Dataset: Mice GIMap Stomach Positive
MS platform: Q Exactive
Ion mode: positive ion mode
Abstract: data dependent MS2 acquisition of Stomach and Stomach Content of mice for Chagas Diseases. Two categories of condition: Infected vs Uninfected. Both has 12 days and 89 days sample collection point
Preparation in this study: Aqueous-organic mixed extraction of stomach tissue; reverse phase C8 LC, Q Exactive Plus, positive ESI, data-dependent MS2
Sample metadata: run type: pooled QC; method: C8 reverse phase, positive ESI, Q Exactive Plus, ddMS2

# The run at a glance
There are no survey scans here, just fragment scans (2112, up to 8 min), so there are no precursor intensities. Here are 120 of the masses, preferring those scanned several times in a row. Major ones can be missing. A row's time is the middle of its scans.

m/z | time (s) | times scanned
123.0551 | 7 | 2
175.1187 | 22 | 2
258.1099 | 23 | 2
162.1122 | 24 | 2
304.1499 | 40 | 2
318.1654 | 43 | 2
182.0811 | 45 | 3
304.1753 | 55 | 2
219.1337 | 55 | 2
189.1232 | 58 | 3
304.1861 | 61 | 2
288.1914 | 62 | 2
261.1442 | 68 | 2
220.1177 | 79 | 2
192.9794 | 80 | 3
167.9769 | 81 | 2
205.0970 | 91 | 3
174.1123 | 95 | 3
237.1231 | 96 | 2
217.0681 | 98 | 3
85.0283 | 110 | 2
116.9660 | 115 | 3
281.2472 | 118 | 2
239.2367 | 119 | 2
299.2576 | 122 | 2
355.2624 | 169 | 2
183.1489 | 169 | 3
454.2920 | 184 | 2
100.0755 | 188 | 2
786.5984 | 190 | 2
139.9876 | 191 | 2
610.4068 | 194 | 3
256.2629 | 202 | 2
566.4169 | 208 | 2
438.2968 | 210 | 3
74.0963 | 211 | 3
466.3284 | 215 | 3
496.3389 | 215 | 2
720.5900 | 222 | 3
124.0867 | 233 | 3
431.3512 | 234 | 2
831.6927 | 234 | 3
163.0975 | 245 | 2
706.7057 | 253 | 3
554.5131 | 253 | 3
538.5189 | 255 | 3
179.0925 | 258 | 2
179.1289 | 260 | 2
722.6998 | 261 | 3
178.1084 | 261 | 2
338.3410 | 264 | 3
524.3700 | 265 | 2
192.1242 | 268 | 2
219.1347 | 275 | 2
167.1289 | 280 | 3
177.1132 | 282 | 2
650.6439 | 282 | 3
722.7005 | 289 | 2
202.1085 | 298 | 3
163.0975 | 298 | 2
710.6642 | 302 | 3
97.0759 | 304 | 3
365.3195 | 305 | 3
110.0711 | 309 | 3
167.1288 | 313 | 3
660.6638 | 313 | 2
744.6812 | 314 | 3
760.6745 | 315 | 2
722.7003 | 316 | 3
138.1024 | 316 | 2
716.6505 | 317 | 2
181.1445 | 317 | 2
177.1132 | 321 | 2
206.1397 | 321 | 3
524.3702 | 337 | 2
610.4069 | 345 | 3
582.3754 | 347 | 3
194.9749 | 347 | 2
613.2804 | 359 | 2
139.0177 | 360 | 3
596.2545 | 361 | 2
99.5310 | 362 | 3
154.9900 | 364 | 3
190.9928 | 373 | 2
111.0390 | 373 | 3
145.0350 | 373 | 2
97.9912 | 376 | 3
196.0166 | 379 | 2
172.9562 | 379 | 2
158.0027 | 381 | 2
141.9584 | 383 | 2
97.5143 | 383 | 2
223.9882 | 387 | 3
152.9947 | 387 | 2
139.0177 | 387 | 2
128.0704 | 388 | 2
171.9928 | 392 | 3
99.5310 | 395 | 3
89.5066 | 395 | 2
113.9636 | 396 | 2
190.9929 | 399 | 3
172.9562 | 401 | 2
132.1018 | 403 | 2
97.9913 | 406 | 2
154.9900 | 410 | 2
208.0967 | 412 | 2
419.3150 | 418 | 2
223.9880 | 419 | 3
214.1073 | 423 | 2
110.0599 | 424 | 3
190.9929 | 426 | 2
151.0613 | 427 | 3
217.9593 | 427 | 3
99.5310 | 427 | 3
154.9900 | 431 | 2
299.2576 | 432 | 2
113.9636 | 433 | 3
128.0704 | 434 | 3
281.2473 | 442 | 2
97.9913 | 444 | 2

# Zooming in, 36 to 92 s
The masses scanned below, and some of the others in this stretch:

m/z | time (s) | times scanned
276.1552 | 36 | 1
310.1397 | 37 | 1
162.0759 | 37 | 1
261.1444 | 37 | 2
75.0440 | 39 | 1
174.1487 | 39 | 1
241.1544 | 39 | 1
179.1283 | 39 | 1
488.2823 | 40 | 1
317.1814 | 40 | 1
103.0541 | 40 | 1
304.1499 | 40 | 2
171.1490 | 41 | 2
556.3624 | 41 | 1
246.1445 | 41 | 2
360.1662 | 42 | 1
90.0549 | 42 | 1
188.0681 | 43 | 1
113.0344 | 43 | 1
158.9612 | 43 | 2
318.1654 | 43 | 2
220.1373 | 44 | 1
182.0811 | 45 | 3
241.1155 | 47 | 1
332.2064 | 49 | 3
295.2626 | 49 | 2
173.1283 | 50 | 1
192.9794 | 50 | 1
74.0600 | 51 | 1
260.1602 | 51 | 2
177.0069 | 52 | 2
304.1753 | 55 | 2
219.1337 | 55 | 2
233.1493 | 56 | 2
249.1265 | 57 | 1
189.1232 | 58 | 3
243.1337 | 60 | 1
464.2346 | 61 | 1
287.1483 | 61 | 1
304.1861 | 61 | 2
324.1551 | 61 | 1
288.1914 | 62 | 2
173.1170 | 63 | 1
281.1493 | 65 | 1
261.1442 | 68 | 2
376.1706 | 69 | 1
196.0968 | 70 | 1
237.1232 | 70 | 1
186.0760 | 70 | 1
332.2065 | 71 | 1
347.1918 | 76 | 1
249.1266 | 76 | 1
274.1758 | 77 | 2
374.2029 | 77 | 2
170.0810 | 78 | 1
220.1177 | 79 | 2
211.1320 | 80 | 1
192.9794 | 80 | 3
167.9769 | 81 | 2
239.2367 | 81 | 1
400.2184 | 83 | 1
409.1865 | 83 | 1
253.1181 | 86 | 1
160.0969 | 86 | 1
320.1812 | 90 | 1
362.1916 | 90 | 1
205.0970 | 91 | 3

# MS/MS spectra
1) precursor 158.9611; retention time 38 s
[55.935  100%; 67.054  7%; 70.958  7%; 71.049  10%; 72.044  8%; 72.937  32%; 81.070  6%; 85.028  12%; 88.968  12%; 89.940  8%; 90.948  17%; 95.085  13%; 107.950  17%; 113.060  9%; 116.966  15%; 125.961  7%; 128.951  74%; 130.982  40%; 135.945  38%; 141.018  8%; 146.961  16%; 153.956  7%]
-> Reads as inorganic or metal-containing ion.

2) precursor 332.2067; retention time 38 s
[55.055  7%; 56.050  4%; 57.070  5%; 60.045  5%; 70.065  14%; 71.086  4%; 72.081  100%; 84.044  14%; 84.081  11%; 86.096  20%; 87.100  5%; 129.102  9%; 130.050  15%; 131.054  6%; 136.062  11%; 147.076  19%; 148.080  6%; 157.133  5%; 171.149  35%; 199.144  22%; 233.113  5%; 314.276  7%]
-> Best ion formula, uncertain: C16H30NO6+. This scan alone may not settle the call.
Assigned peaks:
  55.055 = C4H7+
  57.070 = C4H9+
  60.045 = C2H6NO+
  70.065 = C4H8N+
  71.086 = C5H11+
  72.081 = C4H10N+
  84.044 = C4H6NO+
  84.081 = C5H10N+
  86.096 = C5H12N+
  130.050 = C5H8NO3+

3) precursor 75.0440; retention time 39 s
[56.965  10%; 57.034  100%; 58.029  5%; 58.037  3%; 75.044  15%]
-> Ion C3H7O2+, likely [M+H]+ of C3H6O2; structure open.
Assigned peaks:
  57.034 = C3H5O+ (H2O lost)
  75.044 = C3H7O2+ precursor
Chance of each structure:
  propionate, CCC(=O)O as [M+H]+ (0.21)
  Reuterin, O=CCCO as [M+H]+ (0.13)
  Hydroxyacetone, CC(=O)CO as [M+H]+ (0.11)
  Glycerol, OCC(O)CO as [M+H-H2O]+ (0.05)
  other (0.50)

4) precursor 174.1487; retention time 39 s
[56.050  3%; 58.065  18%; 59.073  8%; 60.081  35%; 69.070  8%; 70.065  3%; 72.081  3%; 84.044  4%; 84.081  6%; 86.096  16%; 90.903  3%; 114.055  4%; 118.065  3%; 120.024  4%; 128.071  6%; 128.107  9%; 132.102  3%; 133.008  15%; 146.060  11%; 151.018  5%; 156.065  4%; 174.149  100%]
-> Best ion formula, uncertain: C9H20NO2+. Another ion of the same compound would help confirm this.
Assigned peaks:
  69.070 = C5H9+
  174.149 = C9H20NO2+ precursor

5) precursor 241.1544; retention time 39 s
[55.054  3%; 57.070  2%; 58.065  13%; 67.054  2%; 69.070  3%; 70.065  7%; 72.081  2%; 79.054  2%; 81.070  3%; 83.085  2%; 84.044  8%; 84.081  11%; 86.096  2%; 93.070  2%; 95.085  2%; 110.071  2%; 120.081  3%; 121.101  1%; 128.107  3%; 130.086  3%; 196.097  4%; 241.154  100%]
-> Best ion formula, uncertain: C12H21N2O3+.
Assigned peaks:
  55.054 = C4H7+
  57.070 = C4H9+
  58.065 = C3H8N+
  67.054 = C5H7+
  69.070 = C5H9+
  70.065 = C4H8N+
  72.081 = C4H10N+
  79.054 = C6H7+
  81.070 = C6H9+
  83.085 = C6H11+
  84.044 = C4H6NO+
  84.081 = C5H10N+
  86.096 = C5H12N+
  93.070 = C7H9+
  95.085 = C7H11+
  120.081 = C8H10N+
  121.101 = C9H13+
  128.107 = C7H14NO+
  130.086 = C6H12NO2+
  196.097 = C10H14NO3+ (C2H7N lost)
  241.154 = C12H21N2O3+ precursor

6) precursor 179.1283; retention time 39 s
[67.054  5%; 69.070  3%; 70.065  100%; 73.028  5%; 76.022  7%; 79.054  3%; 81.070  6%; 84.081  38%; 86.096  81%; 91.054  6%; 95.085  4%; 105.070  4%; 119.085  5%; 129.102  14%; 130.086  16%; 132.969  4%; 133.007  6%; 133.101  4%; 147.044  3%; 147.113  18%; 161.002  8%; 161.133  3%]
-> Small ions: 86.096 C5H12N+, 84.081 C5H10N+, 70.065 C4H8N+. Commonly read as 86.096 (leucine or isoleucine immonium), 84.081 (lysine or pipecolate immonium), 70.065 (proline immonium), though other structures fit. Ranked ion formulas (unconfirmed): C9H15N4+, score 0.18. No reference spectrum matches.

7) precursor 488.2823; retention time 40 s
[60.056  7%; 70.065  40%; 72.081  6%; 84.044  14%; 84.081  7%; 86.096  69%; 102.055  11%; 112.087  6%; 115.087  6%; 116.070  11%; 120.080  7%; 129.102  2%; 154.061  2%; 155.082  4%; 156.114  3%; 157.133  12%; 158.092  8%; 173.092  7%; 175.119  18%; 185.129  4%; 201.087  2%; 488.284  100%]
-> Composition C20H38N7O7+; not identified further. This scan alone may not settle the call.
Assigned peaks:
  70.065 = C4H8N+
  72.081 = C4H10N+
  84.044 = C4H6NO+
  84.081 = C5H10N+
  86.096 = C5H12N+
  102.055 = C4H8NO2+
  112.087 = C5H10N3+
  115.087 = C5H11N2O+
  116.070 = C5H10NO2+
  120.080 = C8H10N+
  155.082 = C7H11N2O2+
  156.114 = C7H14N3O+
  157.133 = C8H17N2O+
  158.092 = C6H12N3O2+
  173.092 = C7H13N2O3+
  175.119 = C6H15N4O2+
  185.129 = C9H17N2O2+
  488.284 = C20H38N7O7+ precursor

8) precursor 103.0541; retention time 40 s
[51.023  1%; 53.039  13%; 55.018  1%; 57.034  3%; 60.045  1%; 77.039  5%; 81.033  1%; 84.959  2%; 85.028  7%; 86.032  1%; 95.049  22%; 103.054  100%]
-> Composition C8H7+; not identified further. Possibly formed in the source.

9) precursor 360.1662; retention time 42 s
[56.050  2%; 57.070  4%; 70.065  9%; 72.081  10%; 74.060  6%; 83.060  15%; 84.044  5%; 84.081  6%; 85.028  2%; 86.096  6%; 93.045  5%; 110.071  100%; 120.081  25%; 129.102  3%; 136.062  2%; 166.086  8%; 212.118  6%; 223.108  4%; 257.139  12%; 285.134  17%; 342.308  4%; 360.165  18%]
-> Likely NC(Cc1cnc[nH]1)C(=O)NC(Cc1ccccc1)C(=O)NCC(=O)O or a close isomer (C17H21N5O4, [M+H]+). Class: Polypeptides.
Assigned peaks:
  70.065 = C4H8N+
  72.081 = C4H10N+
  74.060 = C3H8NO+
  83.060 = C4H7N2+
  84.044 = C4H6NO+
  84.081 = C5H10N+
  86.096 = C5H12N+
  93.045 = C5H5N2+
  110.071 = C5H8N3+
  120.081 = C8H10N+
  166.086 = C9H12NO2+
  212.118 = C13H14N3+
  257.139 = C14H17N4O+
  285.134 = C15H17N4O2+ (C2H5NO2 lost)
  360.165 = C17H22N5O4+ precursor

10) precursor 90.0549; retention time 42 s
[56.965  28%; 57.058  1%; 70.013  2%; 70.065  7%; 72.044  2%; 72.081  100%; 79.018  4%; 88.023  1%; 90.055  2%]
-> Composition C3H8NO2+; not identified further. Much of the strong signal is not assigned to this ion.

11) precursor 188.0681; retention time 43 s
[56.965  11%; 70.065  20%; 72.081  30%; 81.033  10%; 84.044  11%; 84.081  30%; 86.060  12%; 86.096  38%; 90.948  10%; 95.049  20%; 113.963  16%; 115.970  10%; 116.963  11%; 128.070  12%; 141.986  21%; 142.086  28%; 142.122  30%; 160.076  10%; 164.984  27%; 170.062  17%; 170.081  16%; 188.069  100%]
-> Best ion formula, uncertain: C9H11NNaO2+. Another ion of the same compound would help confirm this.

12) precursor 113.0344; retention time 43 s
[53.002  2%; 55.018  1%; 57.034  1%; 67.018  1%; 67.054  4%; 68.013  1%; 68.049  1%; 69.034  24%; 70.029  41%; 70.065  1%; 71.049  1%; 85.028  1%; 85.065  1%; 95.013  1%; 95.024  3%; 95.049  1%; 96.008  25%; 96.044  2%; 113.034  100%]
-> Tentatively Uracil, O=c1cc[nH]c(=O)[nH]1 or a related isomer (C4H4N2O2, [M+H]+).
Assigned peaks:
  53.002 = C3HO+ (CH4N2O lost)
  70.029 = C3H4NO+ (HNCO lost)
  95.024 = C4H3N2O+ (H2O lost)
  96.008 = C4H2NO2+ (NH3 lost)
  113.034 = C4H5N2O2+ precursor
Chance of each structure for C4H4N2O2 [M+H]+:
  Uracil, O=c1cc[nH]c(=O)[nH]1 (0.40)
  other (0.60)

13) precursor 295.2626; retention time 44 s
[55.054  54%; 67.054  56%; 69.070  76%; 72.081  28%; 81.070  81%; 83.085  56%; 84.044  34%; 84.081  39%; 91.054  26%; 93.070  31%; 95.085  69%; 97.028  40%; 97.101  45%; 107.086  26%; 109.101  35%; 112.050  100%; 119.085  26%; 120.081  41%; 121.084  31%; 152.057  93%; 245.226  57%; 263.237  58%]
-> Losses from the precursor: CH4O to 263.237. Small ions: 109.101 C8H13+, 107.086 C8H11+, 97.101 C7H13+, 97.028 C5H5O2+, 95.085 C7H11+, 93.070 C7H9+, 91.054 C7H7+, 84.081 C5H10N+, 84.044 C4H6NO+, 83.085 C6H11+, 81.070 C6H9+, 72.081 C4H10N+, 69.070 C5H9+, 67.054 C5H7+, 55.054 C4H7+. Commonly read as 91.054 (benzyl or tropylium), 84.081 (lysine or pipecolate immonium), 84.044 (glutamate or glutamine fragment), though other structures fit. No confident formula. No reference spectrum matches.

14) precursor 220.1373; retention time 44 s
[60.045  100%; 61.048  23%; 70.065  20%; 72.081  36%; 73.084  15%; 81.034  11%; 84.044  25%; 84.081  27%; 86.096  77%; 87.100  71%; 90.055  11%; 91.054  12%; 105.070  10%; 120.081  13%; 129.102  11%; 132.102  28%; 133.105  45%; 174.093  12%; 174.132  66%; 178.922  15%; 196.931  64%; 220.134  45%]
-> Tentatively Leu-Ser, CC(C)CC(N)C(=O)NC(CO)C(=O)O or a related isomer (C9H18N2O4, [M+H]+). The selected precursor is its M+1 isotope peak.

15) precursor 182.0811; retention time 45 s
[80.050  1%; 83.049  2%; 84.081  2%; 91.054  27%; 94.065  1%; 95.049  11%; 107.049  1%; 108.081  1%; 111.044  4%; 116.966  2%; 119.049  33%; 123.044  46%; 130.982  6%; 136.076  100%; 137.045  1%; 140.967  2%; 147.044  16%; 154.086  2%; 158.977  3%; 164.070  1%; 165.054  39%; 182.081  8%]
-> Composition C9H12NO3+; not identified further. Class: Carboxylic acids and derivatives.
Assigned peaks:
  91.054 = C7H7+ (C2H5NO3 lost)
  95.049 = C6H7O+ (C3H5NO2 lost)
  111.044 = C6H7O2+ (C3H5NO lost)
  119.049 = C8H7O+ (CH5NO2 lost)
  123.044 = C7H7O2+ (C2H5NO lost)
  136.076 = C8H10NO+ (CH2O2 lost)
  147.044 = C9H7O2+ (H2O + NH3 lost)
  165.054 = C9H9O3+ (NH3 lost)
  182.081 = C9H12NO3+ precursor

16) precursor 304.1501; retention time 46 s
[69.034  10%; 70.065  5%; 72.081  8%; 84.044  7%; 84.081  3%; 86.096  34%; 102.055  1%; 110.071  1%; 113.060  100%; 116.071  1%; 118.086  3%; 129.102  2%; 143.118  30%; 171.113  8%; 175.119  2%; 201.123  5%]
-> Ion C12H22N3O6+, likely [M+H]+ of C12H21N3O6; structure open.
Assigned peaks:
  69.034 = C4H5O+
  70.065 = C4H8N+
  72.081 = C4H10N+
  84.044 = C4H6NO+
  86.096 = C5H12N+
  113.060 = C6H9O2+
  143.118 = C7H15N2O+
  171.113 = C8H15N2O2+
  201.123 = C9H17N2O3+

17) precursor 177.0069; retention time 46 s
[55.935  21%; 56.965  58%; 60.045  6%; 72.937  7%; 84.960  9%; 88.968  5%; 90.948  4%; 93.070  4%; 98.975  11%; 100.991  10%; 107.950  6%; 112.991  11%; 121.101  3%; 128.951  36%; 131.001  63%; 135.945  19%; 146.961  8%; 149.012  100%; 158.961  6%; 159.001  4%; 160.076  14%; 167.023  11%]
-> Reads as inorganic or metal-containing ion.

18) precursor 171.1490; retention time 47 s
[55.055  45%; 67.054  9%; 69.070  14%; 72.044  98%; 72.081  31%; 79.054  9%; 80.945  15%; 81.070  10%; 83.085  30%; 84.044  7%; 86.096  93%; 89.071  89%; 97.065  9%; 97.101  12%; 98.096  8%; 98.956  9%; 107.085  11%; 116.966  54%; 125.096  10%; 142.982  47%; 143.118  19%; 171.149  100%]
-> Composition C9H19N2O+; not identified further. Possibly formed in the source.
Assigned peaks:
  55.055 = C4H7+
  67.054 = C5H7+
  69.070 = C5H9+
  72.044 = C3H6NO+ (C6H13N lost)
  72.081 = C4H10N+ (C5H9NO lost)
  79.054 = C6H7+
  81.070 = C6H9+ (C3H10N2O lost)
  83.085 = C6H11+ (C3H8N2O lost)
  84.044 = C4H6NO+ (C5H13N lost)
  86.096 = C5H12N+ (C4H7NO lost)
  89.071 = C3H9N2O+ (C6H10 lost)
  97.065 = C6H9O+ (C3H10N2 lost)
  97.101 = C7H13+ (C2H6N2O lost)
  98.096 = C6H12N+ (C3H7NO lost)
  107.085 = C8H11+
  125.096 = C8H13O+ (CH6N2 lost)
  143.118 = C7H15N2O+ (C2H4 lost)
  171.149 = C9H19N2O+ precursor

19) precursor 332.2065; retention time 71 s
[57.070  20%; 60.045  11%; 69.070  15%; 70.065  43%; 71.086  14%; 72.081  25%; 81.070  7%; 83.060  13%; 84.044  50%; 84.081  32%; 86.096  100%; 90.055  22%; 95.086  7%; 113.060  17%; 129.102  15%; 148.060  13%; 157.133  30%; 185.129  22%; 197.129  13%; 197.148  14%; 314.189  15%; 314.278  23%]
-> Best ion formula, uncertain: C16H30NO6+. This scan alone may not settle the call.
Assigned peaks:
  57.070 = C4H9+
  60.045 = C2H6NO+
  69.070 = C5H9+
  70.065 = C4H8N+
  71.086 = C5H11+
  72.081 = C4H10N+
  81.070 = C6H9+
  84.044 = C4H6NO+
  84.081 = C5H10N+
  86.096 = C5H12N+
  90.055 = C3H8NO2+
  95.086 = C7H11+
  113.060 = C6H9O2+
  148.060 = C5H10NO4+

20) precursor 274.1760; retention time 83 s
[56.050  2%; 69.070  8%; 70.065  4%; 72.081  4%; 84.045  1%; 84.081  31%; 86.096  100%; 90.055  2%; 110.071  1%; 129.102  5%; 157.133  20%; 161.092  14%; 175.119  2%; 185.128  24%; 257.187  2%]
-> Ion C12H24N3O4+, likely [M+H]+ of C12H23N3O4; structure open.
Assigned peaks:
  69.070 = C5H9+
  70.065 = C4H8N+
  72.081 = C4H10N+
  84.081 = C5H10N+
  86.096 = C5H12N+
  129.102 = C6H13N2O+
  157.133 = C8H17N2O+
  161.092 = C6H13N2O3+
  185.128 = C9H17N2O2+ (C3H7NO2 lost)
Chance of each structure for C12H23N3O4 [M+H]+:
  Ile-Ala-Ala, CCC(C)C(N)C(=O)NC(C)C(=O)NC(C)C(=O)O (0.15)
  Leu-Ala-Ala, CC(C)CC(N)C(=O)NC(C)C(=O)NC(C)C(=O)O (0.11)
  other (0.74)

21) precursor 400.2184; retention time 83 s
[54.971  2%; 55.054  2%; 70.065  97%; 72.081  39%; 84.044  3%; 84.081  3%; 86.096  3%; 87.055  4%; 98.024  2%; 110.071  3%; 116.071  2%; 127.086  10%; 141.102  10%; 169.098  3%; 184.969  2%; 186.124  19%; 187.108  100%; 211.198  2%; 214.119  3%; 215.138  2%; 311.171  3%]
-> Ion C17H30N5O6+, likely [M+H]+ of C17H29N5O6; structure open.
Assigned peaks:
  70.065 = C4H8N+
  72.081 = C4H10N+
  87.055 = C3H7N2O+
  127.086 = C6H11N2O+
  141.102 = C7H13N2O+
  186.124 = C8H16N3O2+
  187.108 = C8H15N2O3+
Chance of each structure for C17H29N5O6 [M+H]+:
  CC(NC(=O)C1CCCN1C(=O)C(NC(=O)C(N)CC(N)=O)C(C)C)C(=O)O (in silico) (0.18)
  other (0.82)

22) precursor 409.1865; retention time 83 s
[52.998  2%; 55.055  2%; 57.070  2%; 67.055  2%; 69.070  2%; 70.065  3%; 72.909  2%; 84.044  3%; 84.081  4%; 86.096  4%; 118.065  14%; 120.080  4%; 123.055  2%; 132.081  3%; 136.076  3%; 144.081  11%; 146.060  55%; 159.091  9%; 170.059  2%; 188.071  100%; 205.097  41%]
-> Composition C22H25N4O4+; not identified further. Class: Indoles and derivatives.
Assigned peaks:
  84.081 = C5H10N+
  118.065 = C8H8N+
  144.081 = C10H10N+
  146.060 = C9H8NO+
  159.091 = C10H11N2+
  188.071 = C11H10NO2+
  205.097 = C11H13N2O2+

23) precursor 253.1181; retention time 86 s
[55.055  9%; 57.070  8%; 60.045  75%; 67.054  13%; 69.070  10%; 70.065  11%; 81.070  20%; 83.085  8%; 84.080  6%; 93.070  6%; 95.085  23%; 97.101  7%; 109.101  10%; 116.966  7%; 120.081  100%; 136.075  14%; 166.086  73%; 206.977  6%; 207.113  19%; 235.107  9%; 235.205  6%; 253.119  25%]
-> C12H16N2O4, [M+H]+: Ser-phe or an isomer (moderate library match). C(=O)(O)C(Cc1ccccc1)NC(=O)C(N)CO.
Assigned peaks:
  57.070 = C4H9+
  60.045 = C2H6NO+
  69.070 = C5H9+
  70.065 = C4H8N+
  81.070 = C6H9+
  83.085 = C6H11+
  84.080 = C5H10N+
  95.085 = C7H11+
  120.081 = C8H10N+
  136.075 = C8H10NO+
  166.086 = C9H12NO2+ (C3H5NO2 lost)
  207.113 = C11H15N2O2+ (CH2O2 lost)
  235.107 = C12H15N2O3+ (H2O lost)
  253.119 = C12H17N2O4+ precursor

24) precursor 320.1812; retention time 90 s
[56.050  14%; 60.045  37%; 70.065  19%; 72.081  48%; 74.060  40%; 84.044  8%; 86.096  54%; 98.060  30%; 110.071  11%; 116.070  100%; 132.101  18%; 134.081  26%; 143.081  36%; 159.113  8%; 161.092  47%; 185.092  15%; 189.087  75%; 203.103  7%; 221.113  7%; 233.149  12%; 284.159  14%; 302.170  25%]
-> Ion C13H26N3O6+, likely [M+H]+ of C13H25N3O6; structure open.
Assigned peaks:
  56.050 = C3H6N+
  60.045 = C2H6NO+
  70.065 = C4H8N+
  72.081 = C4H10N+
  74.060 = C3H8NO+
  84.044 = C4H6NO+
  86.096 = C5H12N+
  98.060 = C5H8NO+
  110.071 = C5H8N3+
  116.070 = C5H10NO2+
  132.101 = C6H14NO2+
  134.081 = C5H12NO3+
  143.081 = C6H11N2O2+
  159.113 = C7H15N2O2+
  161.092 = C6H13N2O3+
  185.092 = C8H13N2O3+
  189.087 = C7H13N2O4+
  203.103 = C8H15N2O4+
  221.113 = C8H17N2O5+ (C5H9NO lost)
  233.149 = C10H21N2O4+ (C3H5NO2 lost)
  302.170 = C13H24N3O5+ (H2O lost)

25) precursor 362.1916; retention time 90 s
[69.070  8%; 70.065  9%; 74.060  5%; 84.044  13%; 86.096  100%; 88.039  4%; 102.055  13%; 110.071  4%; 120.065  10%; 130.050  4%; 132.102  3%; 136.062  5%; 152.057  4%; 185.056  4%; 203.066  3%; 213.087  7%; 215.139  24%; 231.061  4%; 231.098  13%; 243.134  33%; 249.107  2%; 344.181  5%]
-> Ion C15H28N3O7+, likely [M+H]+ of C15H27N3O7; structure open.
Assigned peaks:
  69.070 = C5H9+
  70.065 = C4H8N+
  74.060 = C3H8NO+
  84.044 = C4H6NO+
  86.096 = C5H12N+
  88.039 = C3H6NO2+
  102.055 = C4H8NO2+
  110.071 = C5H8N3+
  120.065 = C4H10NO3+
  185.056 = C7H9N2O4+
  213.087 = C9H13N2O4+
  215.139 = C10H19N2O3+
  231.098 = C9H15N2O5+
  243.134 = C11H19N2O4+
  344.181 = C15H26N3O6+ (H2O lost)
Chance of each structure for C15H27N3O7 [M+H]+:
  Ile-Glu-Thr, CCC(C)C(N)C(=O)NC(CCC(=O)O)C(=O)NC(C(=O)O)C(C)O (0.25)
  Leu-Glu-Thr, CC(C)CC(N)C(=O)NC(CCC(=O)O)C(=O)NC(C(=O)O)C(C)O (0.05)
  other (0.70)

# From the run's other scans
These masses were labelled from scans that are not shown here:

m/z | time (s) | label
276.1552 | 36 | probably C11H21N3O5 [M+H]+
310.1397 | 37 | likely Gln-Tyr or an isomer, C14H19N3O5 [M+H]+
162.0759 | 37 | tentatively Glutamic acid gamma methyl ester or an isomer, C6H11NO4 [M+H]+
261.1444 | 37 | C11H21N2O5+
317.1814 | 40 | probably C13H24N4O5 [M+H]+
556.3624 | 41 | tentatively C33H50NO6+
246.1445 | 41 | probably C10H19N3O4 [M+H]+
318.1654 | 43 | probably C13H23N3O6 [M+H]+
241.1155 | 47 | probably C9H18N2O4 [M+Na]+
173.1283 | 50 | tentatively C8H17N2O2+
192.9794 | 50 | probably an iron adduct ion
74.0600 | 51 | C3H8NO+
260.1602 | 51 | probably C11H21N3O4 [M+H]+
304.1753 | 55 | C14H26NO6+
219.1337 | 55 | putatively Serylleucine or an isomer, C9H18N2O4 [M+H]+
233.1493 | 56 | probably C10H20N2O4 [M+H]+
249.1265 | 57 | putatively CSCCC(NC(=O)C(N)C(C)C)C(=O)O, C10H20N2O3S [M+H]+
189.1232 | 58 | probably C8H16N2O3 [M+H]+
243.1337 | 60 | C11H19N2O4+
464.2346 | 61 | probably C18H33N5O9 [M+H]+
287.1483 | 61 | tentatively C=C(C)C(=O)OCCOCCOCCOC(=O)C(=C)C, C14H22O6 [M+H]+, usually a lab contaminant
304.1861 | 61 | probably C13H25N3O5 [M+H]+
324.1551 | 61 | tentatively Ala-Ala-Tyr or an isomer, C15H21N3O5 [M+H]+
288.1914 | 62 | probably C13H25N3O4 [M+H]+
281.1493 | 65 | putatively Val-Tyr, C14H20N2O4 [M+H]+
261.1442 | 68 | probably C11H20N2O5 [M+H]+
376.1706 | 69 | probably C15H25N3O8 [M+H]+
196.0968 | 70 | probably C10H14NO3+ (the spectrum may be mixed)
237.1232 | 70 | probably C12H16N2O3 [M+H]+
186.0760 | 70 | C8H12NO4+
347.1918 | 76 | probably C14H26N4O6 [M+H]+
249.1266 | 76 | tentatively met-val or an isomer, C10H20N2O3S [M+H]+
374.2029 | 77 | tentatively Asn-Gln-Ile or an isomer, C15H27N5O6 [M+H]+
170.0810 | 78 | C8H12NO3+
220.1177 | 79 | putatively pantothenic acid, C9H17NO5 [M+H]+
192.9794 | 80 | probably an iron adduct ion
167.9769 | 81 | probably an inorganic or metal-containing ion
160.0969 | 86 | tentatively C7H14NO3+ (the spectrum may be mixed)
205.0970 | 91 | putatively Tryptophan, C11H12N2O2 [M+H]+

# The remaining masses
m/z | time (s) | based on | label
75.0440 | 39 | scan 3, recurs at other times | probably C3H6O2 [M+H]+ (perhaps background, or a peak's tail)
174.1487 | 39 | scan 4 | tentatively C9H20NO2+
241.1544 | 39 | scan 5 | tentatively C12H21N2O3+
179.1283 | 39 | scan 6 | unknown
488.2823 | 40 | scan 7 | probably C20H38N7O7+
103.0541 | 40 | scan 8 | probably C8H7+
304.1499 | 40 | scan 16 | probably C12H21N3O6 [M+H]+
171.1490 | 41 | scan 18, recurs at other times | C9H19N2O+ (perhaps background, or a peak's tail)
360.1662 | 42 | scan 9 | likely NC(Cc1cnc[nH]1)C(=O)NC(Cc1ccccc1)C(=O)NCC(=O)O or an isomer, C17H21N5O4 [M+H]+
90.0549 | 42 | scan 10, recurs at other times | probably C3H8NO2+ (the spectrum may be mixed) (perhaps background, or a peak's tail)
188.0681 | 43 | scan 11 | tentatively C9H11NNaO2+
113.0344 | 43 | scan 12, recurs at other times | tentatively Uracil or an isomer, C4H4N2O2 [M+H]+ (perhaps background, or a peak's tail)
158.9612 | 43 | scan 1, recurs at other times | probably an inorganic or metal-containing ion (perhaps background, or a peak's tail)
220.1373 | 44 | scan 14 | perhaps an isotope peak of C9H19N2O4+
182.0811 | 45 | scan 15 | C9H12NO3+
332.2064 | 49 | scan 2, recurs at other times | tentatively C16H30NO6+ (perhaps background, or a peak's tail)
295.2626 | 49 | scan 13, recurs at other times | unknown (perhaps background, or a peak's tail)
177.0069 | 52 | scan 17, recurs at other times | probably an inorganic or metal-containing ion (perhaps background, or a peak's tail)
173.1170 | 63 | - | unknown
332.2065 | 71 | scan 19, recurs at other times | tentatively C16H30NO6+ (perhaps background, or a peak's tail)
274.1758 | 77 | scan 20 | probably C12H23N3O4 [M+H]+
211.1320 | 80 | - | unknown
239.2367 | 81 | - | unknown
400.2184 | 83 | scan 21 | probably C17H29N5O6 [M+H]+
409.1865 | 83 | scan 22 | C22H25N4O4+
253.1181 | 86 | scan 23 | tentatively Ser-phe or an isomer, C12H16N2O4 [M+H]+
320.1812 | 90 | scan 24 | probably C13H25N3O6 [M+H]+
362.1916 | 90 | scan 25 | probably C15H27N3O7 [M+H]+